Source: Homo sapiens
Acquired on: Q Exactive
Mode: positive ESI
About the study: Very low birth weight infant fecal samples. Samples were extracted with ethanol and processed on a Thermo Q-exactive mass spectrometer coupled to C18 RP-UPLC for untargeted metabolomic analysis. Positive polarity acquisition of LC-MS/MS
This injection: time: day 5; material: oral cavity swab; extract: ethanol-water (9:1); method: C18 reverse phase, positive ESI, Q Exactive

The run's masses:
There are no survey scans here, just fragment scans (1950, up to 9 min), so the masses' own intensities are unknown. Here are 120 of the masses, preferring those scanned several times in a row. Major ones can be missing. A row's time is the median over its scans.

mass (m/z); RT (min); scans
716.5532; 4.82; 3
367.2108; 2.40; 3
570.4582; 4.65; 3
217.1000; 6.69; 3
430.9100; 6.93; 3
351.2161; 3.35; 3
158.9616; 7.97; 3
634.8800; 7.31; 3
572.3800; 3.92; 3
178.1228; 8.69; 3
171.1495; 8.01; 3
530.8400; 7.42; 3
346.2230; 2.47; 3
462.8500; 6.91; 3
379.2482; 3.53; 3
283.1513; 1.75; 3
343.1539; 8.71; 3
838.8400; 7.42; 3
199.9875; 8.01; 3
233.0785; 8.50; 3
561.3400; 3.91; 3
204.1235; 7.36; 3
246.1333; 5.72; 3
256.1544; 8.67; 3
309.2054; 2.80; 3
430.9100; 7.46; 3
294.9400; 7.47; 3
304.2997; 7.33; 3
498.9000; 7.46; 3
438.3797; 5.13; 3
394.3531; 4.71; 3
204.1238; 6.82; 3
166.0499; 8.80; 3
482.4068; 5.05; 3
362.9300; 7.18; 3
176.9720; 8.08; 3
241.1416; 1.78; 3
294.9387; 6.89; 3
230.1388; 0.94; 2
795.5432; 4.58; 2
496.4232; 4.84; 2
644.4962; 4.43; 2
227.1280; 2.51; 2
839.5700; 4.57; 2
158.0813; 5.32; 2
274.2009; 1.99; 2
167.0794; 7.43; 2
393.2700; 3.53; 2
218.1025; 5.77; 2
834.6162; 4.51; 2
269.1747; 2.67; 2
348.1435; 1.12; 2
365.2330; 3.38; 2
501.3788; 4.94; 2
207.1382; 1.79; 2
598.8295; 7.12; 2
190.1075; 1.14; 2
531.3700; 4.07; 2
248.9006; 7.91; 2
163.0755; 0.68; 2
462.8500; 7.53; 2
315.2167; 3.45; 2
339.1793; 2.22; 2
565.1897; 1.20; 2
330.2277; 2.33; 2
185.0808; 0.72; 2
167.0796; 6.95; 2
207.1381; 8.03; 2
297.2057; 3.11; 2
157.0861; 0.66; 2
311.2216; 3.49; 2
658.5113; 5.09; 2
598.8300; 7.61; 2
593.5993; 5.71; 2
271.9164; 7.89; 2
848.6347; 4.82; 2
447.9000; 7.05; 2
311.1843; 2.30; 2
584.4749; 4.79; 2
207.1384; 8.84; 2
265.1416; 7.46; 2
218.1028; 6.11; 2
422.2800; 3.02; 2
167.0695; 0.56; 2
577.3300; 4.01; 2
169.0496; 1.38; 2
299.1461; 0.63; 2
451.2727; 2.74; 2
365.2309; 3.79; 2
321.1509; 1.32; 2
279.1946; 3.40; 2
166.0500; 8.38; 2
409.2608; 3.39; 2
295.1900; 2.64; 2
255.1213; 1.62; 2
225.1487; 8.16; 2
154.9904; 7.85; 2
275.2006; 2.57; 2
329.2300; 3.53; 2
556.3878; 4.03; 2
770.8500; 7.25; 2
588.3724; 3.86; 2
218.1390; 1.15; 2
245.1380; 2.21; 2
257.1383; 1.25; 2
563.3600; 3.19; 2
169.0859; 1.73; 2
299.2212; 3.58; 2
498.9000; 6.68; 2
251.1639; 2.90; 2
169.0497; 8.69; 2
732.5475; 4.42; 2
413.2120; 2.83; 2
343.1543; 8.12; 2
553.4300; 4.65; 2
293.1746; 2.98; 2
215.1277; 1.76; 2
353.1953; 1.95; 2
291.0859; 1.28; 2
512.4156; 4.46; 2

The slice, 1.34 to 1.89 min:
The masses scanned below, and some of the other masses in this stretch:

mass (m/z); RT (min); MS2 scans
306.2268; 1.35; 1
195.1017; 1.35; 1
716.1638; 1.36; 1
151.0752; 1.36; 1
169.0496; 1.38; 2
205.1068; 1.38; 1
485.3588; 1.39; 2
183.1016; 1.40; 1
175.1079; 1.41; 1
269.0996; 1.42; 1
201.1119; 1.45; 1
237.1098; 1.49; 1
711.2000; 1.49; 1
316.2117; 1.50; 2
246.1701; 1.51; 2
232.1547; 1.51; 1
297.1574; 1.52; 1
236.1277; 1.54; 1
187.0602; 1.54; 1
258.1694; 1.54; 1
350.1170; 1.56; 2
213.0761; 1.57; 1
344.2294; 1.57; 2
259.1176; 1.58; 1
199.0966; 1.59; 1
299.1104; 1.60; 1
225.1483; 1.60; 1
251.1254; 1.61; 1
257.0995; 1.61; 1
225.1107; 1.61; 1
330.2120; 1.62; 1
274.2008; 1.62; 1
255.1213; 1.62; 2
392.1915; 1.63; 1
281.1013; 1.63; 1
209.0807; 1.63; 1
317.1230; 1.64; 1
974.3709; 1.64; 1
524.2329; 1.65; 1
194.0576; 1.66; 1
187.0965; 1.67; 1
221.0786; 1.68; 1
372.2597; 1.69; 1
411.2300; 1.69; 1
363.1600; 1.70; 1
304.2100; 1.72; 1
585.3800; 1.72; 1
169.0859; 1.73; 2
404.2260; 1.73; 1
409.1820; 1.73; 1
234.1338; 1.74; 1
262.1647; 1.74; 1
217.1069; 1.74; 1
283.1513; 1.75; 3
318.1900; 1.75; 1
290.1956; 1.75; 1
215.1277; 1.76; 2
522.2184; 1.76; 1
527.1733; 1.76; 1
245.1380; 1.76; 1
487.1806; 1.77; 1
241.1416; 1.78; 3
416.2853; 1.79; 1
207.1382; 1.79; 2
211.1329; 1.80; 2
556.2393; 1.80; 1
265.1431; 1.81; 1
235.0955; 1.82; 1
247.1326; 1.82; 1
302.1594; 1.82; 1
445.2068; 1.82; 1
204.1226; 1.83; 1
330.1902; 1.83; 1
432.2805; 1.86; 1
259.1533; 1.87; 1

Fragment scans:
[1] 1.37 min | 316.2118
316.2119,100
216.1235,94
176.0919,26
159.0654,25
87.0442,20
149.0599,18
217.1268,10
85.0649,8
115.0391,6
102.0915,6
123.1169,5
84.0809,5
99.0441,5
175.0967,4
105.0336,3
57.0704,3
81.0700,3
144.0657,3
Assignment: C16H30NO5+; most likely C16H29NO5 as [M+H]+. No structure assigned.
Peak assignments:
84.0809 C5H10N+
85.0649 C5H9O+
87.0442 C4H7O2+
99.0441 C5H7O2+
102.0915 C5H12NO+
115.0391 C5H7O3+
123.1169 C9H15+ (C7H15NO5 lost)
149.0599 C9H9O2+
159.0654 C7H11O4+ (C9H19NO lost)
175.0967 C8H15O4+ (C8H15NO lost)
176.0919 C7H14NO4+ (C9H16O lost)
216.1235 C10H18NO4+ (C6H12O lost)
316.2119 C16H30NO5+ (precursor)
Candidates for C16H29NO5 [M+H]+, with the chance of each:
COC(=O)CCC(=O)OCCN1C(C)(C)CC(O)CC1(C)C (49%)
C=C(CC(=O)OC)OOCCN1C(C)(C)CC(O)CC1(C)C (6%)
COC(=O)CCC(=O)OCCN1C(C)(C)CCC(O)C1(C)C (3%)
something else (42%)

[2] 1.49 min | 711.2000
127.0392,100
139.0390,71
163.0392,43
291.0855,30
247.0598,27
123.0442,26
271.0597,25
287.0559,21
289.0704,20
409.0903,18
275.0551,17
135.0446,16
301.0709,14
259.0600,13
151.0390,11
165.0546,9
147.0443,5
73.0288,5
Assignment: By mass alone: 139.0390 C7H7O3+, 127.0392 C6H7O3+, 123.0442 C7H7O2+, 73.0288 C3H5O2+. Candidate ion formulas, none certain: C46H31O8+ 0.09.

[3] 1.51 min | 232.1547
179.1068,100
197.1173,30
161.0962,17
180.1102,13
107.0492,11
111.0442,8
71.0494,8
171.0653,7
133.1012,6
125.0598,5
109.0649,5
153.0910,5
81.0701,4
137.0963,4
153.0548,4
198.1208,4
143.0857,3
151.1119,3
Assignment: C11H22NO4+; most likely C11H18O4 as [M+NH4]+. No structure assigned.
Peak assignments:
71.0494 C4H7O+ (C7H15NO3 lost)
81.0701 C6H9+ (C5H13NO4 lost)
107.0492 C7H7O+
109.0649 C7H9O+
111.0442 C6H7O2+
125.0598 C7H9O2+
133.1012 C10H13+
137.0963 C9H13O+
153.0910 C9H13O2+
161.0962 C11H13O+
179.1068 C11H15O2+ (2 H2O + NH3 lost)
197.1173 C11H17O3+ (H2O + NH3 lost)

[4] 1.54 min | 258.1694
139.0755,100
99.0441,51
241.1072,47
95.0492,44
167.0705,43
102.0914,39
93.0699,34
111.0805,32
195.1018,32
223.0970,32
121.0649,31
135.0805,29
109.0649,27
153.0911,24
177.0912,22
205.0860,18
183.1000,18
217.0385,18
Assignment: Composition C13H24NO4+; not identified further.
Peak assignments:
93.0699 C7H9+ (C6H15NO4 lost)
95.0492 C6H7O+ (C7H17NO3 lost)
99.0441 C5H7O2+ (C8H17NO2 lost)
109.0649 C7H9O+ (C6H15NO3 lost)
111.0805 C7H11O+ (C6H13NO3 lost)
121.0649 C8H9O+
135.0805 C9H11O+
139.0755 C8H11O2+ (C5H13NO2 lost)
153.0911 C9H13O2+ (C4H11NO2 lost)
177.0912 C11H13O2+
195.1018 C11H15O3+

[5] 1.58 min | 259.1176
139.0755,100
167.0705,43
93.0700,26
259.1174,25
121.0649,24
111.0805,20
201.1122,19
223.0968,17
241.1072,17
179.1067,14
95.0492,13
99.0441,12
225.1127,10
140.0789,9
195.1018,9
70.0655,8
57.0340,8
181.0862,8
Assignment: Best ion formula, uncertain: C12H19O6+.
Peak assignments:
57.0340 C3H5O+
93.0700 C7H9+ (C5H10O6 lost)
95.0492 C6H7O+ (C6H12O5 lost)
99.0441 C5H7O2+ (C7H12O4 lost)
111.0805 C7H11O+ (C5H8O5 lost)
121.0649 C8H9O+ (C4H10O5 lost)
139.0755 C8H11O2+ (C4H8O4 lost)
167.0705 C9H11O3+ (C3H8O3 lost)
179.1067 C11H15O2+ (CH4O4 lost)
181.0862 C10H13O3+ (C2H6O3 lost)
195.1018 C11H15O3+ (CH2O2 + H2O lost)
201.1122 C10H17O4+ (C2H2O2 lost)
223.0968 C12H15O4+ (2 H2O lost)
241.1072 C12H17O5+ (H2O lost)
259.1174 C12H19O6+ (precursor)

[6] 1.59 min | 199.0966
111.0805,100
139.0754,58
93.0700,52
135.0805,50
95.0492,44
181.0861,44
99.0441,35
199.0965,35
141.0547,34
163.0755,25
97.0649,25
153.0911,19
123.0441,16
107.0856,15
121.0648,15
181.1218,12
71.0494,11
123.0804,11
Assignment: Composition C10H15O4+; not identified further.
Peak assignments:
71.0494 C4H7O+ (C6H8O3 lost)
93.0700 C7H9+ (C3H6O4 lost)
95.0492 C6H7O+ (C4H8O3 lost)
97.0649 C6H9O+ (C4H6O3 lost)
99.0441 C5H7O2+ (C5H8O2 lost)
107.0856 C8H11+ (C2H4O4 lost)
111.0805 C7H11O+ (C3H4O3 lost)
121.0648 C8H9O+ (C2H6O3 lost)
123.0441 C7H7O2+ (C3H8O2 lost)
135.0805 C9H11O+ (CH2O2 + H2O lost)
139.0754 C8H11O2+ (C2H4O2 lost)
141.0547 C7H9O3+ (C3H6O lost)
153.0911 C9H13O2+ (CH2O2 lost)
163.0755 C10H11O2+ (2 H2O lost)
181.0861 C10H13O3+ (H2O lost)
199.0965 C10H15O4+ (precursor)

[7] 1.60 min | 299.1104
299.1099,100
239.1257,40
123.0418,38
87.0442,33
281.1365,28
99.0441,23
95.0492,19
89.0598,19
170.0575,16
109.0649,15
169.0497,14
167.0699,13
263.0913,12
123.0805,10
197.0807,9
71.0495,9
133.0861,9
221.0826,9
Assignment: Best ion formula, uncertain: C12H20NaO7+. This spectrum alone may not be enough to confirm it.
Peak assignments:
71.0495 C4H7O+
87.0442 C4H7O2+
89.0598 C4H9O2+
95.0492 C6H7O+
99.0441 C5H7O2+
109.0649 C7H9O+ (C5H11NaO6 lost)
123.0418 C5H8NaO2+ (C7H12O5 lost)
133.0861 C6H13O3+ (C6H7NaO4 lost)
167.0699 C9H11O3+
169.0497 C8H9O4+
170.0575 C8H10O4+•
197.0807 C10H13O4+
299.1099 C12H20NaO7+ (precursor)
Candidates for C12H20O7 [M+Na]+, with the chance of each:
Triethyl citrate, CCOC(=O)CC(O)(CC(=O)OCC)C(=O)OCC (51%)
CCOC(=O)C(O)C1CCC(C(O)C(=O)OCC)O1 (3%)
something else (46%)

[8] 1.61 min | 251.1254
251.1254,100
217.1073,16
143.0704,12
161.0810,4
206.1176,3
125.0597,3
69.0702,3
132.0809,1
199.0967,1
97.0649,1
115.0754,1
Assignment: Best ion formula, uncertain: C12H20NaO4+.
Peak assignments:
69.0702 C5H9+ (C7H11NaO4 lost)
97.0649 C6H9O+ (C6H11NaO3 lost)
115.0754 C6H11O2+ (C6H9NaO2 lost)
125.0597 C7H9O2+ (C5H11NaO2 lost)
143.0704 C7H11O3+ (C5H9NaO lost)
161.0810 C7H13O4+ (C5H7Na lost)
199.0967 C10H15O4+ (C2H5Na lost)
251.1254 C12H20NaO4+ (precursor)

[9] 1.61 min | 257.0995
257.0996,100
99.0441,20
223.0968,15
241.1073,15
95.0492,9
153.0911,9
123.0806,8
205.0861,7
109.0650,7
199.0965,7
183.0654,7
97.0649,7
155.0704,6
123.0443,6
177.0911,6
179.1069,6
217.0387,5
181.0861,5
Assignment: By mass alone: 99.0441 C5H7O2+, 97.0649 C6H9O+, 95.0492 C6H7O+.

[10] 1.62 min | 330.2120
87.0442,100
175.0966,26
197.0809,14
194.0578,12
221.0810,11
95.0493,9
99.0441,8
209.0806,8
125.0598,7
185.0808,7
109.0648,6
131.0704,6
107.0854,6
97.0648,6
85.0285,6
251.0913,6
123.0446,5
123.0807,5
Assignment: Best ion formula, uncertain: C13H32NO8+. Another ion of the same compound would help confirm this.
Peak assignments:
85.0285 C4H5O2+
87.0442 C4H7O2+
95.0493 C6H7O+
97.0648 C6H9O+
99.0441 C5H7O2+
107.0854 C8H11+
109.0648 C7H9O+
123.0446 C7H7O2+
125.0598 C7H9O2+
131.0704 C6H11O3+
175.0966 C8H15O4+

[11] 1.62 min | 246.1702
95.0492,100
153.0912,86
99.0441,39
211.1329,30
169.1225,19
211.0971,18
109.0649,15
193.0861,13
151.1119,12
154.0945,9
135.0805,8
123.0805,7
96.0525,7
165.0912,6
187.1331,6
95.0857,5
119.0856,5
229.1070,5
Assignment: C12H24NO4+; most likely C12H20O4 as [M+NH4]+. No structure assigned.
Peak assignments:
95.0492 C6H7O+
95.0857 C7H11+ (C5H13NO4 lost)
99.0441 C5H7O2+ (C7H17NO2 lost)
109.0649 C7H9O+
119.0856 C9H11+
135.0805 C9H11O+
151.1119 C10H15O+
153.0912 C9H13O2+
165.0912 C10H13O2+
169.1225 C10H17O2+ (C2H7NO2 lost)
187.1331 C10H19O3+ (C2H5NO lost)
211.1329 C12H19O3+ (H2O + NH3 lost)
Candidates for C12H20O4 [M+NH4]+, with the chance of each:
CC(=O)CCC(=O)CCCCCCC(=O)O (in silico) (11%)
something else (89%)

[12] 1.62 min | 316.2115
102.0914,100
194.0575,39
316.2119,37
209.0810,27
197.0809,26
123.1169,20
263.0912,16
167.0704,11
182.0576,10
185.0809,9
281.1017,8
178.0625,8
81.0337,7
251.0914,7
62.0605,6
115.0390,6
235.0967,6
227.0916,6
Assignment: C16H30NO5+; most likely C16H29NO5 as [M+H]+. No structure assigned. This scan alone may not settle the call.
Peak assignments:
62.0605 C2H8NO+
81.0337 C5H5O+
102.0914 C5H12NO+
115.0390 C5H7O3+
123.1169 C9H15+ (C7H15NO5 lost)
167.0704 C9H11O3+
185.0809 C9H13O4+ (C7H17NO lost)
316.2119 C16H30NO5+ (precursor)
Candidates for C16H29NO5 [M+H]+, with the chance of each:
COC(=O)CCC(=O)OCCN1C(C)(C)CC(O)CC1(C)C (40%)
C=C(CC(=O)OC)OOCCN1C(C)(C)CC(O)CC1(C)C (4%)
something else (56%)

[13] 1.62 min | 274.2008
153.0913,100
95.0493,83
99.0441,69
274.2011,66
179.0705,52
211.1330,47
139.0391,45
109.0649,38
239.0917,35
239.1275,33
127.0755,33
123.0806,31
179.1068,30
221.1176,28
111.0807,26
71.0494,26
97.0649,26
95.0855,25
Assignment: Best ion formula, uncertain: C14H28NO4+. This scan alone may not settle the call.
Peak assignments:
71.0494 C4H7O+
95.0493 C6H7O+
95.0855 C7H11+ (C7H17NO4 lost)
97.0649 C6H9O+ (C8H19NO3 lost)
99.0441 C5H7O2+ (C9H21NO2 lost)
109.0649 C7H9O+
111.0807 C7H11O+ (C7H17NO3 lost)
127.0755 C7H11O2+ (C7H17NO2 lost)
139.0391 C7H7O3+
179.1068 C11H15O2+
211.1330 C12H19O3+
274.2011 C14H28NO4+ (precursor)

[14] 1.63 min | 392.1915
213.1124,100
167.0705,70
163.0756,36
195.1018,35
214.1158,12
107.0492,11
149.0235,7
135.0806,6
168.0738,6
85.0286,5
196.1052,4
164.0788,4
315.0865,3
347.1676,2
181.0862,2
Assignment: [M+NH4]+ of C17H26O9; a weak lead is Dihydrosyringin, COc1cc(CCCO)cc(OC)c1OC1OC(CO)C(O)C(O)C1O or something close to it. Class: Organooxygen compounds.
Peak assignments:
85.0286 C4H5O2+
107.0492 C7H7O+
135.0806 C9H11O+
149.0235 C8H5O3+
163.0756 C10H11O2+
167.0705 C9H11O3+
195.1018 C11H15O3+ (C6H15NO6 lost)
213.1124 C11H17O4+ (C6H13NO5 lost)

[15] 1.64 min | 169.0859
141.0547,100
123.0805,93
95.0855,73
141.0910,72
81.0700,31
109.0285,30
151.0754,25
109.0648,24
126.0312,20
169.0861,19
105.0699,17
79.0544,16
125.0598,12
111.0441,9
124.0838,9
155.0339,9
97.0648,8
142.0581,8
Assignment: Composition C9H13O3+; not identified further.
Peak assignments:
79.0544 C6H7+ (C3H6O3 lost)
81.0700 C6H9+ (C3H4O3 lost)
95.0855 C7H11+ (C2H2O3 lost)
97.0648 C6H9O+ (C3H4O2 lost)
105.0699 C8H9+ (CH2O2 + H2O lost)
109.0285 C6H5O2+ (C3H8O lost)
109.0648 C7H9O+ (C2H4O2 lost)
111.0441 C6H7O2+ (C3H6O lost)
125.0598 C7H9O2+ (C2H4O lost)
126.0312 C6H6O3+•
141.0547 C7H9O3+ (C2H4 lost)
141.0910 C8H13O2+ (CO lost)
151.0754 C9H11O2+ (H2O lost)
169.0861 C9H13O3+ (precursor)

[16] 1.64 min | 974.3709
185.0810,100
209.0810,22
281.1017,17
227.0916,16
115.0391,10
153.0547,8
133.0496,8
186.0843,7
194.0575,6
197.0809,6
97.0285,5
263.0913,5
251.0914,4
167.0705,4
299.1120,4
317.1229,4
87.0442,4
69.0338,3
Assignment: Best ion formula, uncertain: C40H64NO26+.
Peak assignments:
97.0285 C5H5O2+
115.0391 C5H7O3+
133.0496 C5H9O4+
153.0547 C8H9O3+
167.0705 C9H11O3+
185.0810 C9H13O4+
197.0809 C10H13O4+
209.0810 C11H13O4+
227.0916 C11H15O5+
251.0914 C13H15O5+
263.0913 C14H15O5+
281.1017 C14H17O6+
299.1120 C14H19O7+

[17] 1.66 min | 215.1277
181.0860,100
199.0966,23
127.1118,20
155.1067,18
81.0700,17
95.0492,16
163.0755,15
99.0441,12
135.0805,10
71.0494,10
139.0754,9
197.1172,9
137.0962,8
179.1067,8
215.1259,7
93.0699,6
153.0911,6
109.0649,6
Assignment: Composition C11H19O4+; not identified further.
Peak assignments:
71.0494 C4H7O+ (C7H12O3 lost)
81.0700 C6H9+ (C5H10O4 lost)
93.0699 C7H9+ (C4H10O4 lost)
95.0492 C6H7O+ (C5H12O3 lost)
99.0441 C5H7O2+ (C6H12O2 lost)
109.0649 C7H9O+ (C4H10O3 lost)
127.1118 C8H15O+ (C3H4O3 lost)
135.0805 C9H11O+
137.0962 C9H13O+ (C2H6O3 lost)
139.0754 C8H11O2+ (C3H8O2 lost)
153.0911 C9H13O2+ (C2H6O2 lost)
155.1067 C9H15O2+ (C2H4O2 lost)
163.0755 C10H11O2+
179.1067 C11H15O2+ (2 H2O lost)
181.0860 C10H13O3+
197.1172 C11H17O3+ (H2O lost)
199.0966 C10H15O4+ (CH4 lost)
215.1259 C11H19O4+ (precursor)

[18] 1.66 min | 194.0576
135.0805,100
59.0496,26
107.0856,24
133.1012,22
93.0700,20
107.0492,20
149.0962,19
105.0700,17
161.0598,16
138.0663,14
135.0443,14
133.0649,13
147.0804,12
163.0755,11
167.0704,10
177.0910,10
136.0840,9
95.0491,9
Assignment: By mass alone: 138.0663 C6H8N3O+, 95.0491 C6H7O+, 59.0496 C3H7O+.

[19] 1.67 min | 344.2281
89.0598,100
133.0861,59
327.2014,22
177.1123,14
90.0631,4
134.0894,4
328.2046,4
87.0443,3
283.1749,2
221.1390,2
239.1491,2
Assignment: heptaethylene glycol, OCCOCCOCCOCCOCCOCCOCCO; C14H30O8, [M+NH4]+. No standard was run.
Peak assignments:
89.0598 C4H9O2+
133.0861 C6H13O3+
177.1123 C8H17O4+
327.2014 C14H31O8+ (NH3 lost)
Candidates for C14H30O8 [M+NH4]+, with the chance of each:
heptaethylene glycol, OCCOCCOCCOCCOCCOCCOCCO (96%)
something else (4%)

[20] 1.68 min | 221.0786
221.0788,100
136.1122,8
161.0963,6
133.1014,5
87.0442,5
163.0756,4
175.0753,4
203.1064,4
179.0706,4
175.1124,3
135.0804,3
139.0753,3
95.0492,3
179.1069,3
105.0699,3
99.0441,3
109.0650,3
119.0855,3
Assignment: C10H14NaO4+; most likely C10H14O4 as [M+Na]+. No structure assigned. This scan alone may not settle the call.
Peak assignments:
87.0442 C4H7O2+ (C6H7NaO2 lost)
95.0492 C6H7O+ (C4H7NaO3 lost)
99.0441 C5H7O2+ (C5H7NaO2 lost)
105.0699 C8H9+ (C2H5NaO4 lost)
109.0650 C7H9O+ (C3H5NaO3 lost)
119.0855 C9H11+ (CH3NaO4 lost)
135.0804 C9H11O+ (CH3NaO3 lost)
139.0753 C8H11O2+ (C2H3NaO2 lost)
163.0756 C10H11O2+
179.0706 C10H11O3+
221.0788 C10H14NaO4+ (precursor)

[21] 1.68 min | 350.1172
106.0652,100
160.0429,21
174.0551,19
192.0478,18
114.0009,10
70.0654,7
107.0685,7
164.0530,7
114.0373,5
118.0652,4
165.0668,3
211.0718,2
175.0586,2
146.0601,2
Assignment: Putatively Ampicillin (C16H19N3O4S, [M+H]+): CC1(C)SC2C(NC(=O)C(N)c3ccccc3)C(=O)N2C1C(=O)O.
Peak assignments:
70.0654 C4H8N+
106.0652 C7H8N+
114.0009 C4H4NOS+
114.0373 C5H8NS+
118.0652 C8H8N+
146.0601 C9H8NO+
160.0429 C6H10NO2S+ (C10H10N2O2 lost)
164.0530 C9H10NS+ (C7H10N2O4 lost)
165.0668 C8H9N2O2+ (C8H11NO2S lost)
174.0551 C10H8NO2+ (C6H12N2O2S lost)
192.0478 C10H10NOS+ (C6H10N2O3 lost)
211.0718 C9H11N2O4+ (C7H9NS lost)

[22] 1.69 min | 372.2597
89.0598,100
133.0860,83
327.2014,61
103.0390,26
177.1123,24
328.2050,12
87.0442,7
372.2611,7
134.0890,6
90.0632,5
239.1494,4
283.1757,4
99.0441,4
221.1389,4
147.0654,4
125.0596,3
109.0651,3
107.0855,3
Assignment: C16H38NO8+; most likely C16H34O8 as [M+NH4]+. No structure assigned.
Peak assignments:
87.0442 C4H7O2+
89.0598 C4H9O2+
99.0441 C5H7O2+
103.0390 C4H7O3+
133.0860 C6H13O3+
177.1123 C8H17O4+
239.1494 C10H23O6+ (C6H15NO2 lost)
283.1757 C12H27O7+ (C4H11NO lost)
327.2014 C14H31O8+ (C2H7N lost)
372.2611 C16H38NO8+ (precursor)
Candidates for C16H34O8 [M+NH4]+, with the chance of each:
CCOCCOCCOCCOCCOCCOCCOCCO (13%)
something else (87%)

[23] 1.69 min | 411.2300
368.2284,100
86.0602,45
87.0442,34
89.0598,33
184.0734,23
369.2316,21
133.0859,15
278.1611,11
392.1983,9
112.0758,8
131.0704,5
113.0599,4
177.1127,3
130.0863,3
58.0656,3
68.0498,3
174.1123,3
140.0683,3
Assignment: By mass alone: 133.0859 C6H13O3+, 131.0704 C6H11O3+, 112.0758 C6H10NO+, 89.0598 C4H9O2+, 87.0442 C4H7O2+, 86.0602 C4H8NO+.

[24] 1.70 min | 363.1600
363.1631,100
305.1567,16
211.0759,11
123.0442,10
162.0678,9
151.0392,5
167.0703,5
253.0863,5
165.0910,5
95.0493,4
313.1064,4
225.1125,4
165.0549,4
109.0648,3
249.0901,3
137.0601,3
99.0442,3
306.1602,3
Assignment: Probably not a sample metabolite as such: calcium adduct ion, CaC16H32O4Cl+.

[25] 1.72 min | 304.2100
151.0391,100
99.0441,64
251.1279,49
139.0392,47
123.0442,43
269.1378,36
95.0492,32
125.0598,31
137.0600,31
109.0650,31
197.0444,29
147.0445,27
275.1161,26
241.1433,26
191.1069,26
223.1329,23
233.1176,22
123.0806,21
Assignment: By mass alone: 99.0441 C5H7O2+, 95.0492 C6H7O+.

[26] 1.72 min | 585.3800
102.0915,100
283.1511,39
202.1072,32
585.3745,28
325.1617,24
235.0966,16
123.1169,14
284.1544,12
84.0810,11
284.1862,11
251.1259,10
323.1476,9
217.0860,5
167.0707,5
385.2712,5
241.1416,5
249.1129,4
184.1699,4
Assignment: By mass alone: 123.1169 C9H15+, 102.0915 C5H12NO+, 84.0810 C5H10N+.

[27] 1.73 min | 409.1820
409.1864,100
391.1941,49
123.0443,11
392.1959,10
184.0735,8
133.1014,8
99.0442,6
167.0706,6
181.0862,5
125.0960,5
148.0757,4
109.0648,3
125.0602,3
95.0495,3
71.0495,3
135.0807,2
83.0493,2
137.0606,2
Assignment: By mass alone: 133.1014 C10H13+, 125.0602 C7H9O2+, 123.0443 C7H7O2+, 109.0648 C7H9O+, 99.0442 C5H7O2+, 95.0495 C6H7O+, 71.0495 C4H7O+.

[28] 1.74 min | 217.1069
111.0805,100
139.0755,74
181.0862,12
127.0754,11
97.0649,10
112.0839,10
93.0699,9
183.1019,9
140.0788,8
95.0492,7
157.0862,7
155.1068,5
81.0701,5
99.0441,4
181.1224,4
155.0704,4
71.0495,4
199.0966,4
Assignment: C10H17O5+; most likely C10H16O5 as [M+H]+. No structure assigned. This scan alone may not settle the call.
Peak assignments:
81.0701 C6H9+ (C4H8O5 lost)
93.0699 C7H9+ (C3H8O5 lost)
95.0492 C6H7O+ (C4H10O4 lost)
97.0649 C6H9O+ (C4H8O4 lost)
99.0441 C5H7O2+ (C5H10O3 lost)
111.0805 C7H11O+ (C3H6O4 lost)
127.0754 C7H11O2+ (C3H6O3 lost)
139.0755 C8H11O2+ (C2H6O3 lost)
155.0704 C8H11O3+ (C2H6O2 lost)
155.1068 C9H15O2+ (CH2O3 lost)
157.0862 C8H13O3+ (C2H4O2 lost)
181.0862 C10H13O3+ (2 H2O lost)

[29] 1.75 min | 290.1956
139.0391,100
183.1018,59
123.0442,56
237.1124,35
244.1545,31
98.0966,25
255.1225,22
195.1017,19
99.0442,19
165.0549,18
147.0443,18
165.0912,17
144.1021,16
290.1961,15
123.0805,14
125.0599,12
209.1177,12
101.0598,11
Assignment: Best ion formula, uncertain: C14H28NO5+. This scan alone may not settle the call.
Peak assignments:
98.0966 C6H12N+ (C8H16O5 lost)
99.0442 C5H7O2+ (C9H21NO3 lost)
101.0598 C5H9O2+ (C9H19NO3 lost)
123.0442 C7H7O2+
125.0599 C7H9O2+
139.0391 C7H7O3+
144.1021 C7H14NO2+ (C7H14O3 lost)
147.0443 C9H7O2+
195.1017 C11H15O3+
209.1177 C12H17O3+
244.1545 C12H22NO4+ (C2H6O lost)
290.1961 C14H28NO5+ (precursor)

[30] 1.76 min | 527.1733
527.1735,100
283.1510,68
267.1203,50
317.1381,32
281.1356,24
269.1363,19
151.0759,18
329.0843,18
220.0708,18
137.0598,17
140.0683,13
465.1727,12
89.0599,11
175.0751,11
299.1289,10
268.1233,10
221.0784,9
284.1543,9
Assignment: Best ion formula, uncertain: C22H32NaO13+.
Peak assignments:
89.0599 C4H9O2+
137.0598 C8H9O2+
151.0759 C9H11O2+
175.0751 C11H11O2+
220.0708 C10H13NaO4+•
221.0784 C10H14NaO4+
267.1203 C12H20NaO5+
269.1363 C12H22NaO5+
281.1356 C13H22NaO5+
283.1510 C13H24NaO5+
317.1381 C18H21O5+
329.0843 C12H18NaO9+ (C10H14O4 lost)
465.1727 C21H30NaO10+ (CH2O3 lost)
527.1735 C22H32NaO13+ (precursor)

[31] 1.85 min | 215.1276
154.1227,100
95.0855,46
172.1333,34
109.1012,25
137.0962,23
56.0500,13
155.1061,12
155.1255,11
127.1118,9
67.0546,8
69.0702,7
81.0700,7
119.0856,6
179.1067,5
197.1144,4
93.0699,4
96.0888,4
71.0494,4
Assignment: Best ion formula, uncertain: C11H19O4+. Some main peaks are unassigned, so the spectrum may be mixed.

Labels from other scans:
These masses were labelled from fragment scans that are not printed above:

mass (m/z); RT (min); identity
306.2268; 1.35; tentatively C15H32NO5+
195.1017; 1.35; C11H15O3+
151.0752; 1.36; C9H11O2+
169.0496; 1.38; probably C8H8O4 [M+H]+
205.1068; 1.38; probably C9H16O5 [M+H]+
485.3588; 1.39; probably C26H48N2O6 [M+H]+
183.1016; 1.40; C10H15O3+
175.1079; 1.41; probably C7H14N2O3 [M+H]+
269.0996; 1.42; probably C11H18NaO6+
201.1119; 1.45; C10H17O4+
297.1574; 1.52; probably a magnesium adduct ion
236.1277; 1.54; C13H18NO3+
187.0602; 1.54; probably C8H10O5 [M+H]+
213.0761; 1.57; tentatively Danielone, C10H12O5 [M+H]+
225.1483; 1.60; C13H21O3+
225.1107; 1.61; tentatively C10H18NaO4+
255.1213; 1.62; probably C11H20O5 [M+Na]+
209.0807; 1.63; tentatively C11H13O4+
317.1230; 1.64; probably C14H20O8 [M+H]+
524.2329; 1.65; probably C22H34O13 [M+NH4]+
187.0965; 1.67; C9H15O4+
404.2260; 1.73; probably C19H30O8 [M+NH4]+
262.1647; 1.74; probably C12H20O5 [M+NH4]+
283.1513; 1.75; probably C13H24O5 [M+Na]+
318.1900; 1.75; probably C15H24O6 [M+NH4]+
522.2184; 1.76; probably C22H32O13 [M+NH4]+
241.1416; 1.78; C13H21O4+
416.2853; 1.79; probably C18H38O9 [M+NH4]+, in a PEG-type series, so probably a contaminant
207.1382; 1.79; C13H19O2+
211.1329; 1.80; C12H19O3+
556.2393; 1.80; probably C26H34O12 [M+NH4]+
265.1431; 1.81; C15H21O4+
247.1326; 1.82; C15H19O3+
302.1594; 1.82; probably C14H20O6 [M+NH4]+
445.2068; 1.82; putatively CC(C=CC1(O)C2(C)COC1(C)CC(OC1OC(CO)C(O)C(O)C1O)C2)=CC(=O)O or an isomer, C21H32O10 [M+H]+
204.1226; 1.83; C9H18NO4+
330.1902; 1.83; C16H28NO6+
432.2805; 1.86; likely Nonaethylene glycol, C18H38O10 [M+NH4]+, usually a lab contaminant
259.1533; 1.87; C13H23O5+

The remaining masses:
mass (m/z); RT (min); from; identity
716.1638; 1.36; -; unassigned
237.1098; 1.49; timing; probably [M+Na]+ of the molecule that gives 232.1547 (C11H18O4)
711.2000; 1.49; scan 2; unassigned
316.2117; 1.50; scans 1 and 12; probably C16H29NO5 [M+H]+
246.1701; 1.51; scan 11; probably C12H20O4 [M+NH4]+
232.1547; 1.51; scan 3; probably C11H18O4 [M+NH4]+
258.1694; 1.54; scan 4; C13H24NO4+
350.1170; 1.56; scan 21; putatively Ampicillin, C16H19N3O4S [M+H]+
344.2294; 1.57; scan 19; heptaethylene glycol, C14H30O8 [M+NH4]+, usually a lab contaminant
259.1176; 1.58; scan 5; tentatively C12H19O6+
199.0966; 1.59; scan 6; C10H15O4+
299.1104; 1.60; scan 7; tentatively C12H20NaO7+
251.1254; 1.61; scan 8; tentatively C12H20NaO4+
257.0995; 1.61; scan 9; unassigned
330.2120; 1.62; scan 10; tentatively C13H32NO8+
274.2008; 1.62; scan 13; tentatively C14H28NO4+
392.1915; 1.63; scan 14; tentatively Dihydrosyringin or an isomer, C17H26O9 [M+NH4]+
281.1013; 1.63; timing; probably [M+H-2H2O]+ of the molecule that gives 317.1230 (C14H20O8)
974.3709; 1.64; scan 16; tentatively C40H64NO26+
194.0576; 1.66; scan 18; unassigned
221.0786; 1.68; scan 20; probably C10H14O4 [M+Na]+
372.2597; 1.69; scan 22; probably C16H34O8 [M+NH4]+, in a PEG-type series, so probably a contaminant
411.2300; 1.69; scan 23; unassigned
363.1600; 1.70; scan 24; probably a calcium adduct ion
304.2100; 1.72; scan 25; unassigned
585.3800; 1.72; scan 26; unassigned
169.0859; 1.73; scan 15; C9H13O3+
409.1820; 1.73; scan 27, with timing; probably [M+Na]+ of the molecule that gives 404.2260 (C19H30O8)
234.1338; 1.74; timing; probably [M+NH4]+ of the molecule that gives 217.1069 (C10H16O5)
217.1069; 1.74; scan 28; probably C10H16O5 [M+H]+
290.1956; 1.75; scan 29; tentatively C14H28NO5+
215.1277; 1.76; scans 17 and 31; C11H19O4+
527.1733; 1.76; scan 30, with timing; probably [M+Na]+ of the molecule that gives 522.2184 (C22H32O13)
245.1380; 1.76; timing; probably [M+H]+ of the molecule that gives 262.1647 (C12H20O5)
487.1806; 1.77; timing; probably [M+H-H2O]+ of the molecule that gives 522.2184 (C22H32O13)
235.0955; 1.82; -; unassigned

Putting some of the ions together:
- At 1.51 min, 2 masses probably come from one molecule, C11H18O4: 232.1547 [M+NH4]+ and 237.1098 [M+Na]+.
- At 1.64 min, 2 masses probably come from one molecule, C14H20O8: 317.1230 [M+H]+ and 281.1013 [M+H-2H2O]+.
- At 1.73 min, 2 masses probably come from one molecule, C19H30O8: 404.2260 [M+NH4]+ and 409.1820 [M+Na]+.
- At 1.74 min, 2 masses probably come from one molecule, C12H20O5: 262.1647 [M+NH4]+ and 245.1380 [M+H]+.
- At 1.74 min, 2 masses probably come from one molecule, C10H16O5: 217.1069 [M+H]+ and 234.1338 [M+NH4]+.
- At 1.76 min, 3 masses probably come from one molecule, C22H32O13: 522.2184 [M+NH4]+, 527.1733 [M+Na]+ and 487.1806 [M+H-H2O]+.